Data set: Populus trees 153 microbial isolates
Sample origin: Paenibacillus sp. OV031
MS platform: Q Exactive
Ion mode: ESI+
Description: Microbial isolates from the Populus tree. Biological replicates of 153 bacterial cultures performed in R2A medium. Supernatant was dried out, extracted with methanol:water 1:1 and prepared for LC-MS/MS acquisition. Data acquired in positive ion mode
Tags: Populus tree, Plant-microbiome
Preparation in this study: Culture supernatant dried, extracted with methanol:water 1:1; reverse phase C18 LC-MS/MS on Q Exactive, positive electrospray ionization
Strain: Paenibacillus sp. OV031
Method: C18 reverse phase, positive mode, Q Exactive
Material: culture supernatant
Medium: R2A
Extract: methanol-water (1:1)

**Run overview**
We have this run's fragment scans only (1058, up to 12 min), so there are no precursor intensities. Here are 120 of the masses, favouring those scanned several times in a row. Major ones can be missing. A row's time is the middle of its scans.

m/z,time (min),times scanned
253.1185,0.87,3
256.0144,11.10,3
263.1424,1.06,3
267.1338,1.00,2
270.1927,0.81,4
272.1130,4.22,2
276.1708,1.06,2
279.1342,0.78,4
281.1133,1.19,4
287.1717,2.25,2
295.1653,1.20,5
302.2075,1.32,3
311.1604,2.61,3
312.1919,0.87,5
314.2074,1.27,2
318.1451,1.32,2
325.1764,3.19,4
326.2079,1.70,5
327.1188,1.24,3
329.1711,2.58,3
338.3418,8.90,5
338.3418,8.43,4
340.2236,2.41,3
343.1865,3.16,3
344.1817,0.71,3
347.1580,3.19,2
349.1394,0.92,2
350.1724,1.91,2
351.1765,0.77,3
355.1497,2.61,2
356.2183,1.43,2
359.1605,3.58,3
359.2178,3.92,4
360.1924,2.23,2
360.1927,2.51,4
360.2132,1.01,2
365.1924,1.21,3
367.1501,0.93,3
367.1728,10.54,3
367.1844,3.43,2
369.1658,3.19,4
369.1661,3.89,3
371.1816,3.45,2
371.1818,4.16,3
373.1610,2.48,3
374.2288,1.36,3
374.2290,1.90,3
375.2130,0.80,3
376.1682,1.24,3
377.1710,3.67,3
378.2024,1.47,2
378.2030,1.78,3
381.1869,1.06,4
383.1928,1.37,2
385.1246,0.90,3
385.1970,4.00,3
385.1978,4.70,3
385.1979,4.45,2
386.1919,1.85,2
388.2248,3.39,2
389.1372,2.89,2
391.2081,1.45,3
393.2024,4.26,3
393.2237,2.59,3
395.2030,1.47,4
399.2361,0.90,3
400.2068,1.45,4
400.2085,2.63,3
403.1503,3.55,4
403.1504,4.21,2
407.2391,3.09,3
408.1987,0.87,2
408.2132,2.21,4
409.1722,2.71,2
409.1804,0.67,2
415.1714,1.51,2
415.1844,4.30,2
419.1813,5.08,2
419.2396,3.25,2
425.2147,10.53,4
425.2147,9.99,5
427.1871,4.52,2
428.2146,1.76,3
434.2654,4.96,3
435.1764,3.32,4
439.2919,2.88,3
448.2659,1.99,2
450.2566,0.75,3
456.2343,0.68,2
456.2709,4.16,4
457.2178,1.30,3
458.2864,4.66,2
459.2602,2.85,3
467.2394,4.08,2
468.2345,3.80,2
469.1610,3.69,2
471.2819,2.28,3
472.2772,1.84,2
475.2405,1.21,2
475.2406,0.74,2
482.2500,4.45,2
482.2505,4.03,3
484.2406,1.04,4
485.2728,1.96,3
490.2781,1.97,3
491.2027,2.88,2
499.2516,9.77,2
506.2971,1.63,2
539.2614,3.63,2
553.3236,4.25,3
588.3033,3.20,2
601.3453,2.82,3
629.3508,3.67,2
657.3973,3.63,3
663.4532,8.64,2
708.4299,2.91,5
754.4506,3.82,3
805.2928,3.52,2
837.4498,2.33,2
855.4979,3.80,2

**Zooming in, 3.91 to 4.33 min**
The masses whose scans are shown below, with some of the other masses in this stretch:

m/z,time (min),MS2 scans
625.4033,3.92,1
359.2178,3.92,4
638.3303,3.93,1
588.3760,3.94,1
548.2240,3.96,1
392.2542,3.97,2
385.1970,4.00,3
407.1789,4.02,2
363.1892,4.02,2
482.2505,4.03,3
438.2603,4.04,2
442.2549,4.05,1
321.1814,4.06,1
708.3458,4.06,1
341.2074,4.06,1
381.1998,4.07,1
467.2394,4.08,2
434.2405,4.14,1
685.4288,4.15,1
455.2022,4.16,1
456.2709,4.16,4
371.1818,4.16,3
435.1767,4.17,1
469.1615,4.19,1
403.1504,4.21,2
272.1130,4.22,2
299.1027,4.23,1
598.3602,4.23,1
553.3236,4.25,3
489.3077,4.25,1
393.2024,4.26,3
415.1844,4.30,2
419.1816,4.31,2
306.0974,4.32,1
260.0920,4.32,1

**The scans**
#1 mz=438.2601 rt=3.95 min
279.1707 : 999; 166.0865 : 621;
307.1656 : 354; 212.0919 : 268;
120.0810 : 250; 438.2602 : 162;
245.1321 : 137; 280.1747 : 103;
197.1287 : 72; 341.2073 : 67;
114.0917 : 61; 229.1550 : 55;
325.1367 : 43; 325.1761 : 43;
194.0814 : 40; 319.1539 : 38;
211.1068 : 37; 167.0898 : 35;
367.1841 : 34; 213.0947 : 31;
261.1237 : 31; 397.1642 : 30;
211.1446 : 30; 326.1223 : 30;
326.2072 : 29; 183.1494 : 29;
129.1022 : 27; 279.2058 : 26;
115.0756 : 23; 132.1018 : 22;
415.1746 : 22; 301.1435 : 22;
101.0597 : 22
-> C22H36N3O6+; most likely C22H35N3O6 as [M+H]+. No structure assigned.
Fragment ions:
  438.2602: C22H36N3O6+ (precursor)
  341.2073: C17H29N2O5+
  325.1761: C16H25N2O5+
  307.1656: C16H23N2O4+
  279.1707: C15H23N2O3+
  245.1321: C19H17+
  229.1550: C11H21N2O3+
  212.0919: C10H14NO4+
  197.1287: C10H17N2O2+
  166.0865: C9H12NO2+
  114.0917: C6H12NO+

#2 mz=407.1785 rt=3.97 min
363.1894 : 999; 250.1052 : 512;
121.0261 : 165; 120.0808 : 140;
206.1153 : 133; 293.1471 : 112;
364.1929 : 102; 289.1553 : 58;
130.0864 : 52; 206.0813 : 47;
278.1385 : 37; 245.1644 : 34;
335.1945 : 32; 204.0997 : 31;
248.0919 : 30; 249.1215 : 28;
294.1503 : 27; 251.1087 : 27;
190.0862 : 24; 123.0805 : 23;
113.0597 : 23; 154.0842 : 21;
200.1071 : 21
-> C18H28N2NaO7+; most likely C18H28N2O7 as [M+Na]+. No structure assigned.
Fragment ions:
  363.1894: C17H28N2NaO5+
  293.1471: C13H22N2NaO4+
  289.1553: C16H21N2O3+
  250.1052: C11H17NNaO4+
  206.1153: C10H17NNaO2+
  206.0813: C11H12NO3+
  130.0864: C6H12NO2+
  121.0261: C5H6NaO2+

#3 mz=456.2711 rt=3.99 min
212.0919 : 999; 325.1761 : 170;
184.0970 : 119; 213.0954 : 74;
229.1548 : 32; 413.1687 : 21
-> C22H38N3O7+; most likely C22H37N3O7 as [M+H]+. No structure assigned.
Fragment ions:
  325.1761: C16H25N2O5+
  212.0919: C10H14NO4+
  184.0970: C9H14NO3+

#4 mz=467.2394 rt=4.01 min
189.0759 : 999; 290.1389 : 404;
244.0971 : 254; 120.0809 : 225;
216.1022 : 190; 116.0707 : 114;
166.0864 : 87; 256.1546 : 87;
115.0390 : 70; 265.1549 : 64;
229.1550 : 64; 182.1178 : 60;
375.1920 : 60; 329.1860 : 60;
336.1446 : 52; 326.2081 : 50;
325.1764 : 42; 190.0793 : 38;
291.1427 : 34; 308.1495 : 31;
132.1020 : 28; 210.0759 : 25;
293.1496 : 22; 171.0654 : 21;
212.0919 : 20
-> C23H35N2O8+; most likely C23H34N2O8 as [M+H]+. No structure assigned.
Fragment ions:
  375.1920: C20H27N2O5+
  336.1446: C17H22NO6+
  329.1860: C19H25N2O3+
  325.1764: C16H25N2O5+
  290.1389: C16H20NO4+
  265.1549: C14H21N2O3+
  256.1546: C13H22NO4+
  244.0971: C14H14NO3+
  229.1550: C11H21N2O3+
  216.1022: C13H14NO2+
  189.0759: C8H13O5+
  182.1178: C10H16NO2+
  166.0864: C9H12NO2+
  116.0707: C5H10NO2+
  115.0390: C5H7O3+

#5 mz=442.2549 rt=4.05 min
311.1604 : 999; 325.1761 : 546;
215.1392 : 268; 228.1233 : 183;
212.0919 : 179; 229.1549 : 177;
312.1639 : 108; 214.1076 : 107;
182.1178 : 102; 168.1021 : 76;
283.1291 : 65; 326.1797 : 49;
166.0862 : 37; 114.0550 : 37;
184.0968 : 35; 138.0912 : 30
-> C21H36N3O7+; most likely C21H35N3O7 as [M+H]+. No structure assigned.
Fragment ions:
  325.1761: C16H25N2O5+
  311.1604: C15H23N2O5+
  283.1291: C13H19N2O5+
  229.1549: C11H21N2O3+
  228.1233: C11H18NO4+
  215.1392: C10H19N2O3+
  214.1076: C10H16NO4+
  212.0919: C10H14NO4+
  182.1178: C10H16NO2+
  168.1021: C9H14NO2+

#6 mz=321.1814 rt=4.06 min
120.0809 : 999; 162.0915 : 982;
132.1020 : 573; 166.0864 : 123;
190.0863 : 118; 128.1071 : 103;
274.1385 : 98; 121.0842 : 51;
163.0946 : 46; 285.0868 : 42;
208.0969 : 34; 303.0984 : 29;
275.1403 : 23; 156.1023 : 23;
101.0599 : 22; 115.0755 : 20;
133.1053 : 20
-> Composition C17H25N2O4+; not identified further. Likely class: Carboxylic acids and derivatives. May be an in-source fragment.
Fragment ions:
  190.0863: C11H12NO2+
  166.0864: C9H12NO2+
  162.0915: C10H12NO+
  132.1020: C6H14NO2+
  128.1071: C7H14NO+

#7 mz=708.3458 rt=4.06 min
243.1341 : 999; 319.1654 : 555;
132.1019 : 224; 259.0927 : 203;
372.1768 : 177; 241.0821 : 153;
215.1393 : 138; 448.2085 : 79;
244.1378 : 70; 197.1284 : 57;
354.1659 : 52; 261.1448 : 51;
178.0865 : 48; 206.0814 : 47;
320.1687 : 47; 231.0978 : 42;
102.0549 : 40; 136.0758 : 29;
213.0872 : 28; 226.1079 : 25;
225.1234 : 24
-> Tentative composition C33H50N5O12+.
Fragment ions:
  448.2085: C22H30N3O7+
  372.1768: C16H26N3O7+
  354.1659: C16H24N3O6+
  319.1654: C17H23N2O4+
  261.1448: C11H21N2O5+
  259.0927: C10H15N2O6+
  243.1341: C11H19N2O4+
  241.0821: C10H13N2O5+
  231.0978: C9H15N2O5+
  215.1393: C10H19N2O3+
  206.0814: C11H12NO3+
  197.1284: C10H17N2O2+
  178.0865: C10H12NO2+
  132.1019: C6H14NO2+

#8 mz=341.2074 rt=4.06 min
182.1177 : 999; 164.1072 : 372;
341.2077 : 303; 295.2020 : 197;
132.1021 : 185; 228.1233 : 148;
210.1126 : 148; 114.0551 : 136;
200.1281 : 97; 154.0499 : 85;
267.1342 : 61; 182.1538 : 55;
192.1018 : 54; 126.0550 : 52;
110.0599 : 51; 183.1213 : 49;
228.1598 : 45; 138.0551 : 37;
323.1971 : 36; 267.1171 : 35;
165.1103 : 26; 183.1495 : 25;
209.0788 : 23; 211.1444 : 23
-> C17H29N2O5+; most likely C17H28N2O5 as [M+H]+. No structure assigned. Likely class: Carboxylic acids and derivatives.
Fragment ions:
  341.2077: C17H29N2O5+ (precursor)
  295.2020: C16H27N2O3+
  267.1342: C13H19N2O4+
  228.1598: C12H22NO3+
  228.1233: C11H18NO4+
  210.1126: C11H16NO3+
  200.1281: C10H18NO3+
  192.1018: C11H14NO2+
  182.1538: C11H20NO+
  182.1177: C10H16NO2+
  164.1072: C10H14NO+
  154.0499: C7H8NO3+
  132.1021: C6H14NO2+
  126.0550: C6H8NO2+
  114.0551: C5H8NO2+
  110.0599: C6H8NO+

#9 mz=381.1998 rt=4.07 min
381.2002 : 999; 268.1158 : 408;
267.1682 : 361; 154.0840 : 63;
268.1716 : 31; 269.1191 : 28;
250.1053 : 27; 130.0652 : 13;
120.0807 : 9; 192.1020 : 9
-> C17H30N2NaO6+; most likely C17H30N2O6 as [M+Na]+. No structure assigned. Likely class: Carboxylic acids and derivatives.
Fragment ions:
  381.2002: C17H30N2NaO6+ (precursor)
  268.1158: C11H19NNaO5+
  267.1682: C12H24N2NaO3+
  250.1053: C11H17NNaO4+
  154.0840: C6H13NNaO2+
Structure candidates for C17H30N2O6 [M+Na]+, most likely first:
  0.14 CC(C)CC(NC(=O)C(CC(C)C)NC(=O)CCCC(=O)O)C(=O)O (in silico)
  0.03 CCC(C)C(NC(=O)C(CC(C)C)NC(=O)CCCC(=O)O)C(=O)O (in silico)
  0.83 something else

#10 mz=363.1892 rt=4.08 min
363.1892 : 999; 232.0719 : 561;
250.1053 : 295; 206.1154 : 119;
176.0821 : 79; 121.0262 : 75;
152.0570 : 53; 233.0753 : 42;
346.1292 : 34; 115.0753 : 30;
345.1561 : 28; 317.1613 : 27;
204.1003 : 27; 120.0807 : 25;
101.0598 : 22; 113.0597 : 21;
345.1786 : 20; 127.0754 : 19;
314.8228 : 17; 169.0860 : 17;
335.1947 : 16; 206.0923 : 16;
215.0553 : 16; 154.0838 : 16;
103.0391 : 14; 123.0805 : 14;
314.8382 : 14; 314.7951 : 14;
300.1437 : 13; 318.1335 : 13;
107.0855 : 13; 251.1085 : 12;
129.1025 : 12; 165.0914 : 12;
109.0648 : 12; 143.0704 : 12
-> Elutes with scan 8, and the two masses fit one molecule, C17H28N2O5, as [M+H]+ there and [M+Na]+ here. So this ion is probably C17H28N2NaO5+.

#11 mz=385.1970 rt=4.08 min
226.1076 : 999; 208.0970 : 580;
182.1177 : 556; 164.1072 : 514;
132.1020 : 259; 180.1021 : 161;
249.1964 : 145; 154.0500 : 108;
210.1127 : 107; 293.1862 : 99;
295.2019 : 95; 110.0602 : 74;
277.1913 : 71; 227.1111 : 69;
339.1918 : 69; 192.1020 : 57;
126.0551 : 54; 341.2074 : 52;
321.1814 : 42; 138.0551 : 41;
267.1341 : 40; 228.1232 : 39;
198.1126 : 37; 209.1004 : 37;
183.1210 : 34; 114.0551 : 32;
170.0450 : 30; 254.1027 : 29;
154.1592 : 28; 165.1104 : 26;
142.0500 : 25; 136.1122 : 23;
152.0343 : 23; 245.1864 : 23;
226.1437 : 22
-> Comes out with scan 2, and the two masses fit one molecule, C18H28N2O7, as [M+Na]+ there and [M+H]+ here. The ion is then C18H29N2O7+.
Fragment ions:
  341.2074: C17H29N2O5+
  339.1918: C17H27N2O5+
  321.1814: C17H25N2O4+
  295.2019: C16H27N2O3+
  293.1862: C16H25N2O3+
  277.1913: C16H25N2O2+
  267.1341: C13H19N2O4+
  249.1964: C15H25N2O+
  226.1076: C11H16NO4+
  210.1127: C11H16NO3+
  208.0970: C11H14NO3+
  192.1020: C11H14NO2+
  182.1177: C10H16NO2+
  180.1021: C10H14NO2+
  164.1072: C10H14NO+
  154.0500: C7H8NO3+
  138.0551: C7H8NO2+
  132.1020: C6H14NO2+
  126.0551: C6H8NO2+
  110.0602: C6H8NO+

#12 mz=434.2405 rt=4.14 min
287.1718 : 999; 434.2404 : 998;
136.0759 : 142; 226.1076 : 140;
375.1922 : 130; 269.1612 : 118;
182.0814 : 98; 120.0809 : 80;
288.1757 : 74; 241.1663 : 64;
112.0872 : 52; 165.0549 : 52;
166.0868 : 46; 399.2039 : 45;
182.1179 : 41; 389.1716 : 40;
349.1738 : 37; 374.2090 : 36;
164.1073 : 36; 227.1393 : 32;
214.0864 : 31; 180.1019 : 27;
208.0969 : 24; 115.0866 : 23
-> C21H32N5O5+; most likely C21H31N5O5 as [M+H]+. No structure assigned.
Fragment ions:
  434.2404: C21H32N5O5+ (precursor)
  399.2039: C21H27N4O4+
  375.1922: C20H27N2O5+
  287.1718: C12H23N4O4+
  269.1612: C12H21N4O3+
  241.1663: C11H21N4O2+
  226.1076: C11H16NO4+
  182.1179: C10H16NO2+
  182.0814: C9H12NO3+
  166.0868: C9H12NO2+
  165.0549: C9H9O3+
  136.0759: C8H10NO+
  112.0872: C5H10N3+

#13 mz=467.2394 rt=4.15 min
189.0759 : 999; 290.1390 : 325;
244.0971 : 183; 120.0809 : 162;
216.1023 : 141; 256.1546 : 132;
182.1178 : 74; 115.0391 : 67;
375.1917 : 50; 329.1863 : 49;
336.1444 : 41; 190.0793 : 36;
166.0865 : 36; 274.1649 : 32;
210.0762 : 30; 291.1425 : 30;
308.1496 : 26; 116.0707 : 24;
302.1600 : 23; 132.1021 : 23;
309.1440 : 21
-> C23H35N2O8+; most likely C23H34N2O8 as [M+H]+. No structure assigned.
Fragment ions:
  375.1917: C20H27N2O5+
  336.1444: C17H22NO6+
  329.1863: C19H25N2O3+
  290.1390: C16H20NO4+
  256.1546: C13H22NO4+
  244.0971: C14H14NO3+
  216.1023: C13H14NO2+
  189.0759: C8H13O5+
  182.1178: C10H16NO2+
  115.0391: C5H7O3+

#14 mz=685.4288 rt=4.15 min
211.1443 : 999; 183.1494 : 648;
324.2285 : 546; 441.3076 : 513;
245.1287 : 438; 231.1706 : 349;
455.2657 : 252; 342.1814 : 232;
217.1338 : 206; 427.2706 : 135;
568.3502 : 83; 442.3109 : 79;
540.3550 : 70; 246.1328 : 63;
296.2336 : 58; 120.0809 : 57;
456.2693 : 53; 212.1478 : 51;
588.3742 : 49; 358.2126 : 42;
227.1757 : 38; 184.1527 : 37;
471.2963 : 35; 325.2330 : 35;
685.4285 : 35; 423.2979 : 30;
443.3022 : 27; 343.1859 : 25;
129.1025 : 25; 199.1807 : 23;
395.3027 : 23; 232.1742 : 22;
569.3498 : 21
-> Tentatively CCC(C)C(NC(=O)C(NC(=O)C1CCCN1C(=O)C(Cc1ccccc1)NC(=O)C1CCCN1)C(C)CC)C(=O)NC(C(=O)O)C(C)C or a related isomer (C36H56N6O7, [M+H]+). Likely class: Polypeptides.
Fragment ions:
  685.4285: C36H57N6O7+ (precursor)
  588.3742: C31H50N5O6+
  568.3502: C31H46N5O5+
  540.3550: C30H46N5O4+
  455.2657: C25H35N4O4+
  441.3076: C22H41N4O5+
  358.2126: C20H28N3O3+
  342.1814: C19H24N3O3+
  324.2285: C17H30N3O3+
  296.2336: C16H30N3O2+
  245.1287: C14H17N2O2+
  231.1706: C11H23N2O3+
  217.1338: C13H17N2O+
  211.1443: C11H19N2O2+
  183.1494: C10H19N2O+
Structure candidates for C36H56N6O7 [M+H]+, most likely first:
  0.16 CCC(C)C(NC(=O)C(NC(=O)C1CCCN1C(=O)C(Cc1ccccc1)NC(=O)C1CCCN1)C(C)CC)C(=O)NC(C(=O)O)C(C)C
  0.84 something else

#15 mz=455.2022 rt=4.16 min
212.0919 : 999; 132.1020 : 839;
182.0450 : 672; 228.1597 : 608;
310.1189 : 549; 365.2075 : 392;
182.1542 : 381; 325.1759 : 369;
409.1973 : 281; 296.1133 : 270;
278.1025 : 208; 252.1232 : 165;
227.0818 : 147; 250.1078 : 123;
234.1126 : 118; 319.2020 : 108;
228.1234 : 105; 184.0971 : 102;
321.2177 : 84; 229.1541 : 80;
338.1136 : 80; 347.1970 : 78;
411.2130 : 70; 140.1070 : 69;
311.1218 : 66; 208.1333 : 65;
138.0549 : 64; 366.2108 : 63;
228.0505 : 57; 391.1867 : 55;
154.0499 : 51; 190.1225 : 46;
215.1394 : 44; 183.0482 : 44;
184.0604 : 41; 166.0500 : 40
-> Formula C21H30N2O9 ([M+H]+), rings plus double bonds: 8. No structure assigned.
Fragment ions:
  411.2130: C20H31N2O7+
  409.1973: C20H29N2O7+
  391.1867: C20H27N2O6+
  365.2075: C19H29N2O5+
  347.1970: C19H27N2O4+
  325.1759: C16H25N2O5+
  321.2177: C18H29N2O3+
  319.2020: C18H27N2O3+
  296.1133: C14H18NO6+
  278.1025: C14H16NO5+
  252.1232: C13H18NO4+
  250.1078: C13H16NO4+
  234.1126: C13H16NO3+
  229.1541: C11H21N2O3+
  228.1597: C12H22NO3+
  228.1234: C11H18NO4+
  228.0505: C9H10NO6+
  227.0818: C13H11N2O2+
  215.1394: C10H19N2O3+
  212.0919: C10H14NO4+
  208.1333: C12H18NO2+
  190.1225: C12H16NO+
  184.0971: C9H14NO3+
  184.0604: C8H10NO4+
  182.1542: C11H20NO+
  182.0450: C8H8NO4+
  166.0500: C8H8NO3+
  154.0499: C7H8NO3+
  140.1070: C8H14NO+
  138.0549: C7H8NO2+
  132.1020: C6H14NO2+

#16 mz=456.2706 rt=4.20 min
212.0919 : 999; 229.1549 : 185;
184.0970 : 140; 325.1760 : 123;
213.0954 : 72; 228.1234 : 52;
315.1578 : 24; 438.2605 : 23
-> C22H38N3O7+; most likely C22H37N3O7 as [M+H]+. No structure assigned.
Fragment ions:
  325.1760: C16H25N2O5+
  229.1549: C11H21N2O3+
  228.1234: C11H18NO4+
  212.0919: C10H14NO4+
  184.0970: C9H14NO3+

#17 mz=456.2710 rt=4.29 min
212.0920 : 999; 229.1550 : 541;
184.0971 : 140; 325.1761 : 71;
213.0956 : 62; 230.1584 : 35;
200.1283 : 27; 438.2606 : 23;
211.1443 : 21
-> C22H38N3O7+; most likely C22H37N3O7 as [M+H]+. No structure assigned.
Fragment ions:
  325.1761: C16H25N2O5+
  229.1550: C11H21N2O3+
  212.0920: C10H14NO4+
  184.0971: C9H14NO3+

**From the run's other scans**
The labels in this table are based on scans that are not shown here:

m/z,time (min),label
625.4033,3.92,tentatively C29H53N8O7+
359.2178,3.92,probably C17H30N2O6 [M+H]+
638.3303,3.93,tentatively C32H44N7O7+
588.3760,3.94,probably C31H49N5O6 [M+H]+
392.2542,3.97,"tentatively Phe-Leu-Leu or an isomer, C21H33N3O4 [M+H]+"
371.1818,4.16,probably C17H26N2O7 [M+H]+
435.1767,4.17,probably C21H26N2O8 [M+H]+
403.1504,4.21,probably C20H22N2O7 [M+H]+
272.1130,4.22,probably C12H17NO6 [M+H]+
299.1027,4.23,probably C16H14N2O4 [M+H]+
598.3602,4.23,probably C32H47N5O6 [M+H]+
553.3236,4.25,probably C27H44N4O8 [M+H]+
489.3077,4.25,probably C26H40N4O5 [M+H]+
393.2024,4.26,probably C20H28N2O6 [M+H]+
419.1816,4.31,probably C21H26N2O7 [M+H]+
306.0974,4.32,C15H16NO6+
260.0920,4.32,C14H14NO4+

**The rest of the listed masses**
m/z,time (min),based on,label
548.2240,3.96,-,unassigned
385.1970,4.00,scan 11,probably C18H28N2O7 [M+H]+
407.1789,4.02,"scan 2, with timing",probably [M+Na]+ of the molecule that gives 385.1970 (C18H28N2O7)
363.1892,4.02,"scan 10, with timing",probably [M+Na]+ of the molecule that gives 341.2074 (C17H28N2O5)
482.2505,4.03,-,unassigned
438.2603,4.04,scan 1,probably C22H35N3O6 [M+H]+
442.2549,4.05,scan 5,probably C21H35N3O7 [M+H]+
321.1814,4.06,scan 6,C17H25N2O4+
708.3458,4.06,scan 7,tentatively C33H50N5O12+
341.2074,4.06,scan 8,probably C17H28N2O5 [M+H]+
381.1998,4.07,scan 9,probably C17H30N2O6 [M+Na]+
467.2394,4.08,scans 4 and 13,probably C23H34N2O8 [M+H]+
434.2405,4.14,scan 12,probably C21H31N5O5 [M+H]+
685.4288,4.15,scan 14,"tentatively CCC(C)C(NC(=O)C(NC(=O)C1CCCN1C(=O)C(Cc1ccccc1)NC(=O)C1CCCN1)C(C)CC)C(=O)NC(C(=O)O)C(C)C or an isomer, C36H56N6O7 [M+H]+"
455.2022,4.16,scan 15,probably C21H30N2O9 [M+H]+
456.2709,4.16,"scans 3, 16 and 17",probably C22H37N3O7 [M+H]+
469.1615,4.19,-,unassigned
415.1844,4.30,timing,probably [M+Na]+ of the molecule that gives 393.2024 (C20H28N2O6)

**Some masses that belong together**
- At 4.00 min, 2 masses probably come from one molecule, C18H28N2O7: 385.1970 [M+H]+ and 407.1789 [M+Na]+.
- At 4.06 min, 2 masses probably come from one molecule, C17H28N2O5: 341.2074 [M+H]+ and 363.1892 [M+Na]+.
- At 4.26 min, 2 masses probably come from one molecule, C20H28N2O6: 393.2024 [M+H]+ and 415.1844 [M+Na]+.